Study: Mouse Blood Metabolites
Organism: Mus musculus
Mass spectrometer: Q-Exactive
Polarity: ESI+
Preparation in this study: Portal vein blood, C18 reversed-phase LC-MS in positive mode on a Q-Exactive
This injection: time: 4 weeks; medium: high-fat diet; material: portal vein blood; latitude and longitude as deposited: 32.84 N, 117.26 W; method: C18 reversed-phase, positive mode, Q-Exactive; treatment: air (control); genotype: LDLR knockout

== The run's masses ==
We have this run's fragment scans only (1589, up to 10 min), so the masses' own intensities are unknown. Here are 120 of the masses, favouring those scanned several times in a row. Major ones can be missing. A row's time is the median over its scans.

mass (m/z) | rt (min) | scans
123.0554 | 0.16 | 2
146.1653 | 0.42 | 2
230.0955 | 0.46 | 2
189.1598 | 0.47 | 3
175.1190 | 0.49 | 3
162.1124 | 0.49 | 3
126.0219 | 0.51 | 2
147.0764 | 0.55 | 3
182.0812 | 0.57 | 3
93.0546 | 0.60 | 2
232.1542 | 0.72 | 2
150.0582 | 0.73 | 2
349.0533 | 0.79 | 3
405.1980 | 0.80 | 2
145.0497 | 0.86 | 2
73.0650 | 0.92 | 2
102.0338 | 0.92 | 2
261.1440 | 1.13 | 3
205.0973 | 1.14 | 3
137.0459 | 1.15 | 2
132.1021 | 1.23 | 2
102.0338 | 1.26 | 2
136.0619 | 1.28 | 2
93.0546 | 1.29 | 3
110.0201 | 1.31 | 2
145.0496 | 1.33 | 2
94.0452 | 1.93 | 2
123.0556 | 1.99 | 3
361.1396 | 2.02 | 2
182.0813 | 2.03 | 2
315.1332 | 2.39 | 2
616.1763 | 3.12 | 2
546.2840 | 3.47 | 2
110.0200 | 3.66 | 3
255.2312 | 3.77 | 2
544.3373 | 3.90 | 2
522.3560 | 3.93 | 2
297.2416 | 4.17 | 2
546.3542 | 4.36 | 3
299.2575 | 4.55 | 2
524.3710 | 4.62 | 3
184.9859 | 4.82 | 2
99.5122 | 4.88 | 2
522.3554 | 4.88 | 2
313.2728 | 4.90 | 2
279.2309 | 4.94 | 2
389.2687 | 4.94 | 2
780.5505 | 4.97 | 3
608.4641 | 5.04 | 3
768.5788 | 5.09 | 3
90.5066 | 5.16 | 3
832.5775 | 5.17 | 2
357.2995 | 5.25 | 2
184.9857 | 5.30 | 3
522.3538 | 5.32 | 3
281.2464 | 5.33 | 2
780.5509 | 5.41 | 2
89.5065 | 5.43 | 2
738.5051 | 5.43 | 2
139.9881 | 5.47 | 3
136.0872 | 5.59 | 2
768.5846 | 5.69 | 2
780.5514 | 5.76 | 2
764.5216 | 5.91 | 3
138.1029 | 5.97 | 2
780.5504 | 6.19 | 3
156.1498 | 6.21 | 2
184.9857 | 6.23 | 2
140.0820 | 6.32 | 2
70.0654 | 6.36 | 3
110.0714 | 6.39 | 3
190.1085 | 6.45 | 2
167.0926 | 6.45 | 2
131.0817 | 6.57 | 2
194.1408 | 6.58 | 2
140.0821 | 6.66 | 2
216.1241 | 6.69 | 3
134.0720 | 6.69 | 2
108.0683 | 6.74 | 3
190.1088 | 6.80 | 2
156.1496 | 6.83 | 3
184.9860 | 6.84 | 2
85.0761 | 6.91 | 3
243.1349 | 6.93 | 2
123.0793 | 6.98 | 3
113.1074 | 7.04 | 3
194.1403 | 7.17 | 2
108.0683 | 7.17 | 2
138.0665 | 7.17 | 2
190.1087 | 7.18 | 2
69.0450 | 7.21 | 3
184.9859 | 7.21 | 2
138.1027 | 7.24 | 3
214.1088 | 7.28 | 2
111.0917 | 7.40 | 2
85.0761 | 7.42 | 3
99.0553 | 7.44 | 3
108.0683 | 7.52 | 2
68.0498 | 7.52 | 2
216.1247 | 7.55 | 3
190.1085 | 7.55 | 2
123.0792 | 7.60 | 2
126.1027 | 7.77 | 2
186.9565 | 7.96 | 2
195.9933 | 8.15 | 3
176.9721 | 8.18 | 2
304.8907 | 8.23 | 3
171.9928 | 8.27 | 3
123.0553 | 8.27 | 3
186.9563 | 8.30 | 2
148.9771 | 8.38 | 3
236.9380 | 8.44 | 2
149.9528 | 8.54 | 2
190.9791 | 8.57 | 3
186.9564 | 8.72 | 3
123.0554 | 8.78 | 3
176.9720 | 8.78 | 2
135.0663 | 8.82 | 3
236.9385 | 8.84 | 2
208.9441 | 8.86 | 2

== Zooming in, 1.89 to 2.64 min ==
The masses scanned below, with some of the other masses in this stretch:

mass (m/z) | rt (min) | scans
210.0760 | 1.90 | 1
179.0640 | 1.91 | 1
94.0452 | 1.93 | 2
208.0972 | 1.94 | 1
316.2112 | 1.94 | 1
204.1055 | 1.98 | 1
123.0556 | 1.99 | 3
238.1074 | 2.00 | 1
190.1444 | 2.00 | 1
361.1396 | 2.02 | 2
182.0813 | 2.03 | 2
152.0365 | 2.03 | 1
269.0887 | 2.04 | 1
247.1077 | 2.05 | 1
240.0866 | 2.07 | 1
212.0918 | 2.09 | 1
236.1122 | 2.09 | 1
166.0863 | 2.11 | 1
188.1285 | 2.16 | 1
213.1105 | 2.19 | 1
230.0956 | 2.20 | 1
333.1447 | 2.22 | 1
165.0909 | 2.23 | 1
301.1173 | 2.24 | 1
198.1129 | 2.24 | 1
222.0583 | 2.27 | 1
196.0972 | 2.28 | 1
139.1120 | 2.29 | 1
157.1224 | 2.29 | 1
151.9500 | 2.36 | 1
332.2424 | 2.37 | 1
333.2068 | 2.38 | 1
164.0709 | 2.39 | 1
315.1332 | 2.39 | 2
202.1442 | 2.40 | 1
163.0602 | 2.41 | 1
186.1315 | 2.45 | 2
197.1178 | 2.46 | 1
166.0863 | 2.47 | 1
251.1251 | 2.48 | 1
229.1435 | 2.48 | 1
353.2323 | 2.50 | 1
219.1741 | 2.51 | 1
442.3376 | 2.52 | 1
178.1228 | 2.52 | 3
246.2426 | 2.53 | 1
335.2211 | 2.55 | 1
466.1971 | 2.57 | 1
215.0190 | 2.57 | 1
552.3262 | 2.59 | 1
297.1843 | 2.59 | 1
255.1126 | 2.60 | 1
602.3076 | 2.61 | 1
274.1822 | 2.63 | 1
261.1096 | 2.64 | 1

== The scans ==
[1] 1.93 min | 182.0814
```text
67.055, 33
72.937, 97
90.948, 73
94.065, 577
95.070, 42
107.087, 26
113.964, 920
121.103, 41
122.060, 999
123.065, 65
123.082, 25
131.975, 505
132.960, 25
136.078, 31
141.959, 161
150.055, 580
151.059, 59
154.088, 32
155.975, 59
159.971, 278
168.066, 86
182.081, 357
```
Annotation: Likely formula C9H11NO3 ([M+H]+, ion C9H12NO3+).
Peak formulas, by exact mass:
- 94.065 C6H8N+ (C3H4O3 lost)
- 122.060 C7H8NO+ (C2H4O2 lost)
- 150.055 C8H8NO2+ (CH4O lost)
- 168.066 C8H10NO3+ (CH2 lost)
- 182.081 precursor

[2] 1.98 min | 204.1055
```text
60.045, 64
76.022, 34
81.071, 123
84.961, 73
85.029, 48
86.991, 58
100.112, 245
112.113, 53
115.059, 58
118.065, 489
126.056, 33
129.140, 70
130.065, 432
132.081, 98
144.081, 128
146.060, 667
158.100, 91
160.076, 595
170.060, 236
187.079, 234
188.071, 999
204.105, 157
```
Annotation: Ion formula C9H18NO2S+; adduct and structure open. This scan alone may not settle the call. Some main peaks are unassigned, so the spectrum may be mixed.

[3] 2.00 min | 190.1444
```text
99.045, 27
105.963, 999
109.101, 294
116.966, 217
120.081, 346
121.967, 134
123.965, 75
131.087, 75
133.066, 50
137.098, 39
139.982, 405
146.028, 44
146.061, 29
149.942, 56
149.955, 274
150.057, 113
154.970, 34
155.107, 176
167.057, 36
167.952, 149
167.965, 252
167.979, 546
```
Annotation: Tentative composition C9H20NO3+. The call may need more than this one scan. Some main peaks are unassigned, so the spectrum may be mixed.

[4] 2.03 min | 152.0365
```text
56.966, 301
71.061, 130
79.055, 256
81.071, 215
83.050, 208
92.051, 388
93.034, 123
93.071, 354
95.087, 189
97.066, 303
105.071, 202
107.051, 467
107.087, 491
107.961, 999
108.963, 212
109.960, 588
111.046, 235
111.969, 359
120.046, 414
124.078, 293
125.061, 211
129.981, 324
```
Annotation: By mass alone: 93.034 C6H5O+.

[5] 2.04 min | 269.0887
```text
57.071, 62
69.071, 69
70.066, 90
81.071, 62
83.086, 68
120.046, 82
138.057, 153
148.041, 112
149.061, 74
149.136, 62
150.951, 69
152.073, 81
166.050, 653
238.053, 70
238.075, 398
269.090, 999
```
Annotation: Ion formula C13H14N2NaO3+; adduct and structure open. This ion alone may not settle the call.

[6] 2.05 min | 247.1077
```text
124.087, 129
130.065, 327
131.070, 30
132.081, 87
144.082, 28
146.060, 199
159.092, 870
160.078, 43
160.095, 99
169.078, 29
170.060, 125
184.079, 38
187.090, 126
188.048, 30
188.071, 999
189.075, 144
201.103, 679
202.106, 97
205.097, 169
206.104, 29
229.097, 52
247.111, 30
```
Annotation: Level 2: N-Acetyltryptophan | C13H14N2O3 | [M+H]+ | CC(=O)NC(Cc1c[nH]c2ccccc12)C(=O)O.
Peak formulas, by exact mass:
- 130.065 C9H8N+ indolylmethyl (quinolinium)
- 132.081 C9H10N+ (*Cc1c[nH]c2ccccc12)
- 146.060 C9H8NO+
- 159.092 C10H11N2+ tryptophan immonium
- 170.060 C11H8NO+ (C2H7NO2 lost)
- 188.071 C11H10NO2+ (*C(Cc1c[nH]c2ccccc12)C(=O)O)
- 201.103 C12H13N2O+ (CH2O2 lost)
- 205.097 C11H13N2O2+ (C2H2O lost)
- 229.097 C13H13N2O2+ (H2O lost)

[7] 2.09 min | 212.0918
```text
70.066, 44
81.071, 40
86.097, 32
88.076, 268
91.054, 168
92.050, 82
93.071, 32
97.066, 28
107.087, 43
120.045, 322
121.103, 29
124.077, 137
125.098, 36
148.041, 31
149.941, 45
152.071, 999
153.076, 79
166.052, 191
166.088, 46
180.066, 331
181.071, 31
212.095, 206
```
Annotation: Likely formula C10H13NO4 ([M+H]+, ion C10H14NO4+). This scan alone may not settle the call.
Peak formulas, by exact mass:
- 70.066 C4H8N+
- 88.076 C4H10NO+
- 91.054 C7H7+
- 92.050 C6H6N+
- 120.045 C7H6NO+ (C3H8O3 lost)
- 152.071 C8H10NO2+ (C2H4O2 lost)
- 180.066 C9H10NO3+ (CH4O lost)

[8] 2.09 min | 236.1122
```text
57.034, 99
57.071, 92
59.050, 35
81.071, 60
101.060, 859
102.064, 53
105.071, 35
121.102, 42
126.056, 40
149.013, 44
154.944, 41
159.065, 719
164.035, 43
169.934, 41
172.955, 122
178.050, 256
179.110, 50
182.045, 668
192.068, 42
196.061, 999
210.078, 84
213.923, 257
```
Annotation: Tentative composition C9H18NO6+. Some main peaks are unassigned, so the spectrum may be mixed.

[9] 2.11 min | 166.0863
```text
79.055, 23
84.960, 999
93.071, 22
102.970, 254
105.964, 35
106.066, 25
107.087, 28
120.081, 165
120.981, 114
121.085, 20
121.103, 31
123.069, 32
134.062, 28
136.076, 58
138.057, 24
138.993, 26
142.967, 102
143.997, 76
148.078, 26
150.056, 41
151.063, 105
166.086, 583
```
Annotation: Ion formula C9H12NO2+; adduct and structure open. Some main peaks are unassigned, so the spectrum may be mixed.

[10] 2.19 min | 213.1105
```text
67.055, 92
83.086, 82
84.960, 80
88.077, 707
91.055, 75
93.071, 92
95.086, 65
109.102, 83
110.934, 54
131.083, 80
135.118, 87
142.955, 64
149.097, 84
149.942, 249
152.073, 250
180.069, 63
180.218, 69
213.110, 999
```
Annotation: By mass alone: 88.077 C4H10NO+, 83.086 C6H11+.

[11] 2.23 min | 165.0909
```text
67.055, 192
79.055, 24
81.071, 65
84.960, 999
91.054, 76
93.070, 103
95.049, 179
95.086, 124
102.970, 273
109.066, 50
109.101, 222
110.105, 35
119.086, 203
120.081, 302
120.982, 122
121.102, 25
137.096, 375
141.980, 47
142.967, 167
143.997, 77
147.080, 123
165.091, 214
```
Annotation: Mass differences fit H2O to 147.080, CO to 137.096, CH2O2 to 119.086. By mass alone: 120.081 C8H10N+, 119.086 C9H11+, 109.101 C8H13+, 95.086 C7H11+, 93.070 C7H9+, 91.054 C7H7+, 81.071 C6H9+, 67.055 C5H7+. Often a marker: 120.081 (phenylalanine immonium); isomers are possible.

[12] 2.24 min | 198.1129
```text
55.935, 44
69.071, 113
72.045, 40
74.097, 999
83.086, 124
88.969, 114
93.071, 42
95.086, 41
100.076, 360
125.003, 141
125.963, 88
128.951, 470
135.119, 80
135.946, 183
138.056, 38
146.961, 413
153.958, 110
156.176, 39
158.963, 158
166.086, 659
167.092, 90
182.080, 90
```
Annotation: Mass differences fit CH4O to 166.086, C5H7NO3 to 69.071. By mass alone: 83.086 C6H11+, 74.097 C4H12N+, 69.071 C5H9+.

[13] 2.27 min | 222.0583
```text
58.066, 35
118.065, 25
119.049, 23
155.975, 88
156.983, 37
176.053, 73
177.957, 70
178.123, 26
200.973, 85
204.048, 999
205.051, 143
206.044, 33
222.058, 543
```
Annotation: Likely formula C11H11NO2S ([M+H]+, ion C11H12NO2S+).
Peak formulas, by exact mass:
- 176.053 C10H10NS+ (CH2O2 lost)
- 204.048 C11H10NOS+ (H2O lost)
- 222.058 precursor

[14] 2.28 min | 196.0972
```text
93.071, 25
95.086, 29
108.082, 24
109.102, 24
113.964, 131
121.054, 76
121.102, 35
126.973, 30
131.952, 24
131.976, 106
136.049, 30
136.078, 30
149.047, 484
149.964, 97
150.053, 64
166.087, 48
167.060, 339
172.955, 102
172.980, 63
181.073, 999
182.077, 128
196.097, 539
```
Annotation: Likely formula C10H13NO3 ([M+H]+, ion C10H14NO3+). Class: Benzene and substituted derivatives.
Peak formulas, by exact mass:
- 149.047 C8H7NO2+•
- 181.073 C9H11NO3+•
- 196.097 precursor

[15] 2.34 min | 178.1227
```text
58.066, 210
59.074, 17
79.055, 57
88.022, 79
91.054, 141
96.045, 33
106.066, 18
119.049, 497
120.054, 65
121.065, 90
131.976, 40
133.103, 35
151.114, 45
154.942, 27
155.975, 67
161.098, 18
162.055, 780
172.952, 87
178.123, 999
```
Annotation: Likely formula C11H15NO ([M+H]+, ion C11H16NO+).

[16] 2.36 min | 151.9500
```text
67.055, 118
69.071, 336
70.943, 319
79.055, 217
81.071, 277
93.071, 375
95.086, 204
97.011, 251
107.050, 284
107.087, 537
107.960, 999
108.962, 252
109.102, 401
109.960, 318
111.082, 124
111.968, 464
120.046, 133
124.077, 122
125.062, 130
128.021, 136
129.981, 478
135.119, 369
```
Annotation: Likely inorganic or metal-containing ion. This scan alone may not settle the call.

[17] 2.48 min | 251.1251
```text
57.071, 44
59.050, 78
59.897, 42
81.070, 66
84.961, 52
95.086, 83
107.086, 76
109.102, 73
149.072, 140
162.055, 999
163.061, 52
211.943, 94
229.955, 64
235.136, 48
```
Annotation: By mass alone: 107.086 C8H11+, 95.086 C7H11+, 81.070 C6H9+, 59.050 C3H7O+.

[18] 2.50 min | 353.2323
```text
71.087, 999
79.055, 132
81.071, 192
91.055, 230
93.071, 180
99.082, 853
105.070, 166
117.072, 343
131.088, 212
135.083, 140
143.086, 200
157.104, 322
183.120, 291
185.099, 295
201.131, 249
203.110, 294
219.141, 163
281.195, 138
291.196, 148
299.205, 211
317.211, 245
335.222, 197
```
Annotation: Ion formula C20H33O5+; adduct and structure open. This ion alone may not settle the call.

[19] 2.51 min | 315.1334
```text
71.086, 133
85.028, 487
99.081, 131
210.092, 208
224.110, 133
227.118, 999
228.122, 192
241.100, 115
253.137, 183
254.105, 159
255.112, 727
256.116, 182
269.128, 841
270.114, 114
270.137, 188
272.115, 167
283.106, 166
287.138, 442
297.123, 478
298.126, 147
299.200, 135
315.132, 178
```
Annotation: Likely formula C17H18N2O4 ([M+H]+, ion C17H19N2O4+). This scan alone may not settle the call.
Peak formulas, by exact mass:
- 71.086 C5H11+
- 85.028 C4H5O2+
- 99.081 C6H11O+
- 210.092 C14H12NO+
- 227.118 C14H15N2O+ (C3H4O3 lost)
- 254.105 C15H14N2O2+•
- 255.112 C15H15N2O2+ (C2H4O2 lost)
- 269.128 C16H17N2O2+ (CH2O2 lost)
- 270.114 C16H16NO3+ (CH3NO lost)
- 270.137 C16H18N2O2+•
- 272.115 C15H16N2O3+•
- 283.106 C16H15N2O3+ (CH4O lost)
- 287.138 C16H19N2O3+ (CO lost)
- 297.123 C17H17N2O3+ (H2O lost)
- 315.132 precursor
Candidates for C17H18N2O4 [M+H]+, with the chance of each:
- C=CC1=C(C)C(=O)NC1=Cc1[nH]c(C=O)c(CCC(=O)O)c1C: 0.16
- C=CC1=C(C)C(=Cc2[nH]c(C=O)c(CCC(=O)O)c2C)NC1=O: 0.08
- something else: 0.76

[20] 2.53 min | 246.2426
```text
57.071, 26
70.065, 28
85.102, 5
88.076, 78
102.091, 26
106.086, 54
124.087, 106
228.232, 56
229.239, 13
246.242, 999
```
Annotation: Ion formula C14H32NO2+; adduct and structure open.
Peak formulas, by exact mass:
- 57.071 C4H9+
- 85.102 C6H13+
- 228.232 C14H30NO+ (H2O lost)
- 246.242 precursor

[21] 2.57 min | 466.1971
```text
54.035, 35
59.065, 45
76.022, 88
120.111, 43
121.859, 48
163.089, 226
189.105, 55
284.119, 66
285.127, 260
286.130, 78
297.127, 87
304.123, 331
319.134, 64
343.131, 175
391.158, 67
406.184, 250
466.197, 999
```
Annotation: Tentative composition C26H24N7O2+.
Peak formulas, by exact mass:
- 284.119 C19H14N3+
- 285.127 C21H17O+
- 343.131 C19H15N6O+
- 391.158 C25H19N4O+ (CH5N3O lost)
- 466.197 precursor
Candidates for C26H23N7O2 [M+H]+, with the chance of each:
- N#CC(=CC1CC1)C(=O)NCCn1nc(-c2ccc(Oc3ccccc3)cc2)c2c(N)ncnc21: 0.21
- C=C(C#N)C(=O)N1CCCC(n2nc(-c3ccc(Oc4ccccc4)cc3)c3c(N)ncnc32)C1: 0.04
- something else: 0.75

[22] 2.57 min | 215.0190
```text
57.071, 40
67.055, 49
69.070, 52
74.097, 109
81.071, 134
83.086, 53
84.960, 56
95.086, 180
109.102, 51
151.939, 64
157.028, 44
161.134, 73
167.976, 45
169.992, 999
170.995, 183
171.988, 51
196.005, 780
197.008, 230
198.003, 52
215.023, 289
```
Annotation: Unknown.

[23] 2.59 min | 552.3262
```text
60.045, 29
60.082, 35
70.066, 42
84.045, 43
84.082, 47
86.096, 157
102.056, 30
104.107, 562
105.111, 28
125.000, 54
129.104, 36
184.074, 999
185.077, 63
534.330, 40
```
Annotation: Tentatively the lipid LPC 18:2;O2 (C26H50NO9P, [M+H]+).
Peak formulas, by exact mass:
- 70.066 C4H8N+
- 84.045 C4H6NO+
- 84.082 C5H10N+
- 86.096 C5H12N+
- 104.107 C5H14NO+
- 125.000 C2H6O4P+
- 184.074 C5H15NO4P+

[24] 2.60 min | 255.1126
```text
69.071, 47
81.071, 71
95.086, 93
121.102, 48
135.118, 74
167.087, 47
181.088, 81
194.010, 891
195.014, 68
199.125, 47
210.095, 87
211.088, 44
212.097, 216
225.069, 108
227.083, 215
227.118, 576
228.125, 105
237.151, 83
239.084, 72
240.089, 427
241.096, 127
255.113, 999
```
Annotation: Likely formula C15H14N2O2 ([M+H]+, ion C15H15N2O2+).

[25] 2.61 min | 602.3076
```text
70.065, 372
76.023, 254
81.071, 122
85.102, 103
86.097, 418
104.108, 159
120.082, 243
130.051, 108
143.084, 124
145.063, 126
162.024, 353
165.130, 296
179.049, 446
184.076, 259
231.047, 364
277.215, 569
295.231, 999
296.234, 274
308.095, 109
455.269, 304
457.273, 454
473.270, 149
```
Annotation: By mass alone: 130.051 C5H8NO3+, 104.108 C5H14NO+, 86.097 C5H12N+, 85.102 C6H13+, 81.071 C6H9+, 70.065 C4H8N+. Often a marker: 104.108 (choline), 70.065 (proline immonium); isomers are possible.

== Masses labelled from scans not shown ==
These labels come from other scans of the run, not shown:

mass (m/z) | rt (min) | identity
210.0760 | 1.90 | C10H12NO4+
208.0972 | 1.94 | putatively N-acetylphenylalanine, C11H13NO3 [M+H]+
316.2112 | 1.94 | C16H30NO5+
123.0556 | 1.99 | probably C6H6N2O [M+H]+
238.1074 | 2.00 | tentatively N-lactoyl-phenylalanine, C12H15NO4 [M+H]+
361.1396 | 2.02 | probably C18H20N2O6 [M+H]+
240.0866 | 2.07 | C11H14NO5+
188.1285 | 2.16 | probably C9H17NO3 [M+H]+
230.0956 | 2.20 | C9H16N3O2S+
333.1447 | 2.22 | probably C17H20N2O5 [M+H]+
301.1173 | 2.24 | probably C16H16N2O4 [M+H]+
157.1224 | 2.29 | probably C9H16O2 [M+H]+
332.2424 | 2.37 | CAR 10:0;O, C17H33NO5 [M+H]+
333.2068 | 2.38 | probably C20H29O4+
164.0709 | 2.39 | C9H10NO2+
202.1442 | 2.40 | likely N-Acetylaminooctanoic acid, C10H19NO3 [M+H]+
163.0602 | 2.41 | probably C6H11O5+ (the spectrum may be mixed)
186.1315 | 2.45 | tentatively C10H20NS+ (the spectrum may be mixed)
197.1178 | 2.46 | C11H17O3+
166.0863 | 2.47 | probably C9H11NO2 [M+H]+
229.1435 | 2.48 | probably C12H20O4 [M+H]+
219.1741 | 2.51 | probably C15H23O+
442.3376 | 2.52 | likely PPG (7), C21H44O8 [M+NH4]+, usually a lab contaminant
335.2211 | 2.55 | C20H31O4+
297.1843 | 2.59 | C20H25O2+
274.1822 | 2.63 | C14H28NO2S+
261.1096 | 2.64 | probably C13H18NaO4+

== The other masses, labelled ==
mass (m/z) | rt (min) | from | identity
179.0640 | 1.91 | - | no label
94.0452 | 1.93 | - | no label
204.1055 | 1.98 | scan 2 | probably C9H18NO2S+ (the spectrum may be mixed)
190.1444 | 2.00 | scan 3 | tentatively C9H20NO3+ (the spectrum may be mixed)
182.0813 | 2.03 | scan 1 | probably C9H11NO3 [M+H]+
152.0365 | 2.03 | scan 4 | no label
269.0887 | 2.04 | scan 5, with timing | probably [M+Na]+ of the molecule that gives 247.1077 (putatively N-Acetyltryptophan)
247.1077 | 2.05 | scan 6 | putatively N-Acetyltryptophan, C13H14N2O3 [M+H]+
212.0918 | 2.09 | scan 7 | probably C10H13NO4 [M+H]+
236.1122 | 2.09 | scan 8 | tentatively C9H18NO6+ (the spectrum may be mixed)
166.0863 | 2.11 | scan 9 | probably C9H12NO2+ (the spectrum may be mixed)
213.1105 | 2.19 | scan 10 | no label
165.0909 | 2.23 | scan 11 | no label
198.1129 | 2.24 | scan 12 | no label
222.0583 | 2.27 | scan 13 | probably C11H11NO2S [M+H]+
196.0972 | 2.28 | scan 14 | probably C10H13NO3 [M+H]+
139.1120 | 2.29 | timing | probably [M+H-H2O]+ of the molecule that gives 157.1224 (C9H16O2)
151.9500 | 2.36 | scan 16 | probably an inorganic or metal-containing ion
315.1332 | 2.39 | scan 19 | probably C17H18N2O4 [M+H]+
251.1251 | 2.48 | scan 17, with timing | probably [M+Na]+ of the molecule that gives 229.1435 (C12H20O4)
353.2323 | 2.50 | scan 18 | probably C20H33O5+
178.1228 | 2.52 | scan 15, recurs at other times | probably C11H15NO [M+H]+ (perhaps background, or a peak's tail)
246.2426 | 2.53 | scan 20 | C14H32NO2+
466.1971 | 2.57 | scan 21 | tentatively C26H24N7O2+
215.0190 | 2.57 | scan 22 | no label
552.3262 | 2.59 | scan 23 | tentatively LPC 18:2;O2, C26H50NO9P [M+H]+
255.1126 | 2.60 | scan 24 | probably C15H14N2O2 [M+H]+
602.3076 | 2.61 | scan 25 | no label

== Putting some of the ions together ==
- At 2.05 min, 2 masses probably come from one molecule, putatively N-Acetyltryptophan (C13H14N2O3): 247.1077 [M+H]+ and 269.0887 [M+Na]+.
- At 2.29 min, 2 masses probably come from one molecule, C9H16O2: 157.1224 [M+H]+ and 139.1120 [M+H-H2O]+.
- At 2.48 min, 2 masses probably come from one molecule, C12H20O4: 229.1435 [M+H]+ and 251.1251 [M+Na]+.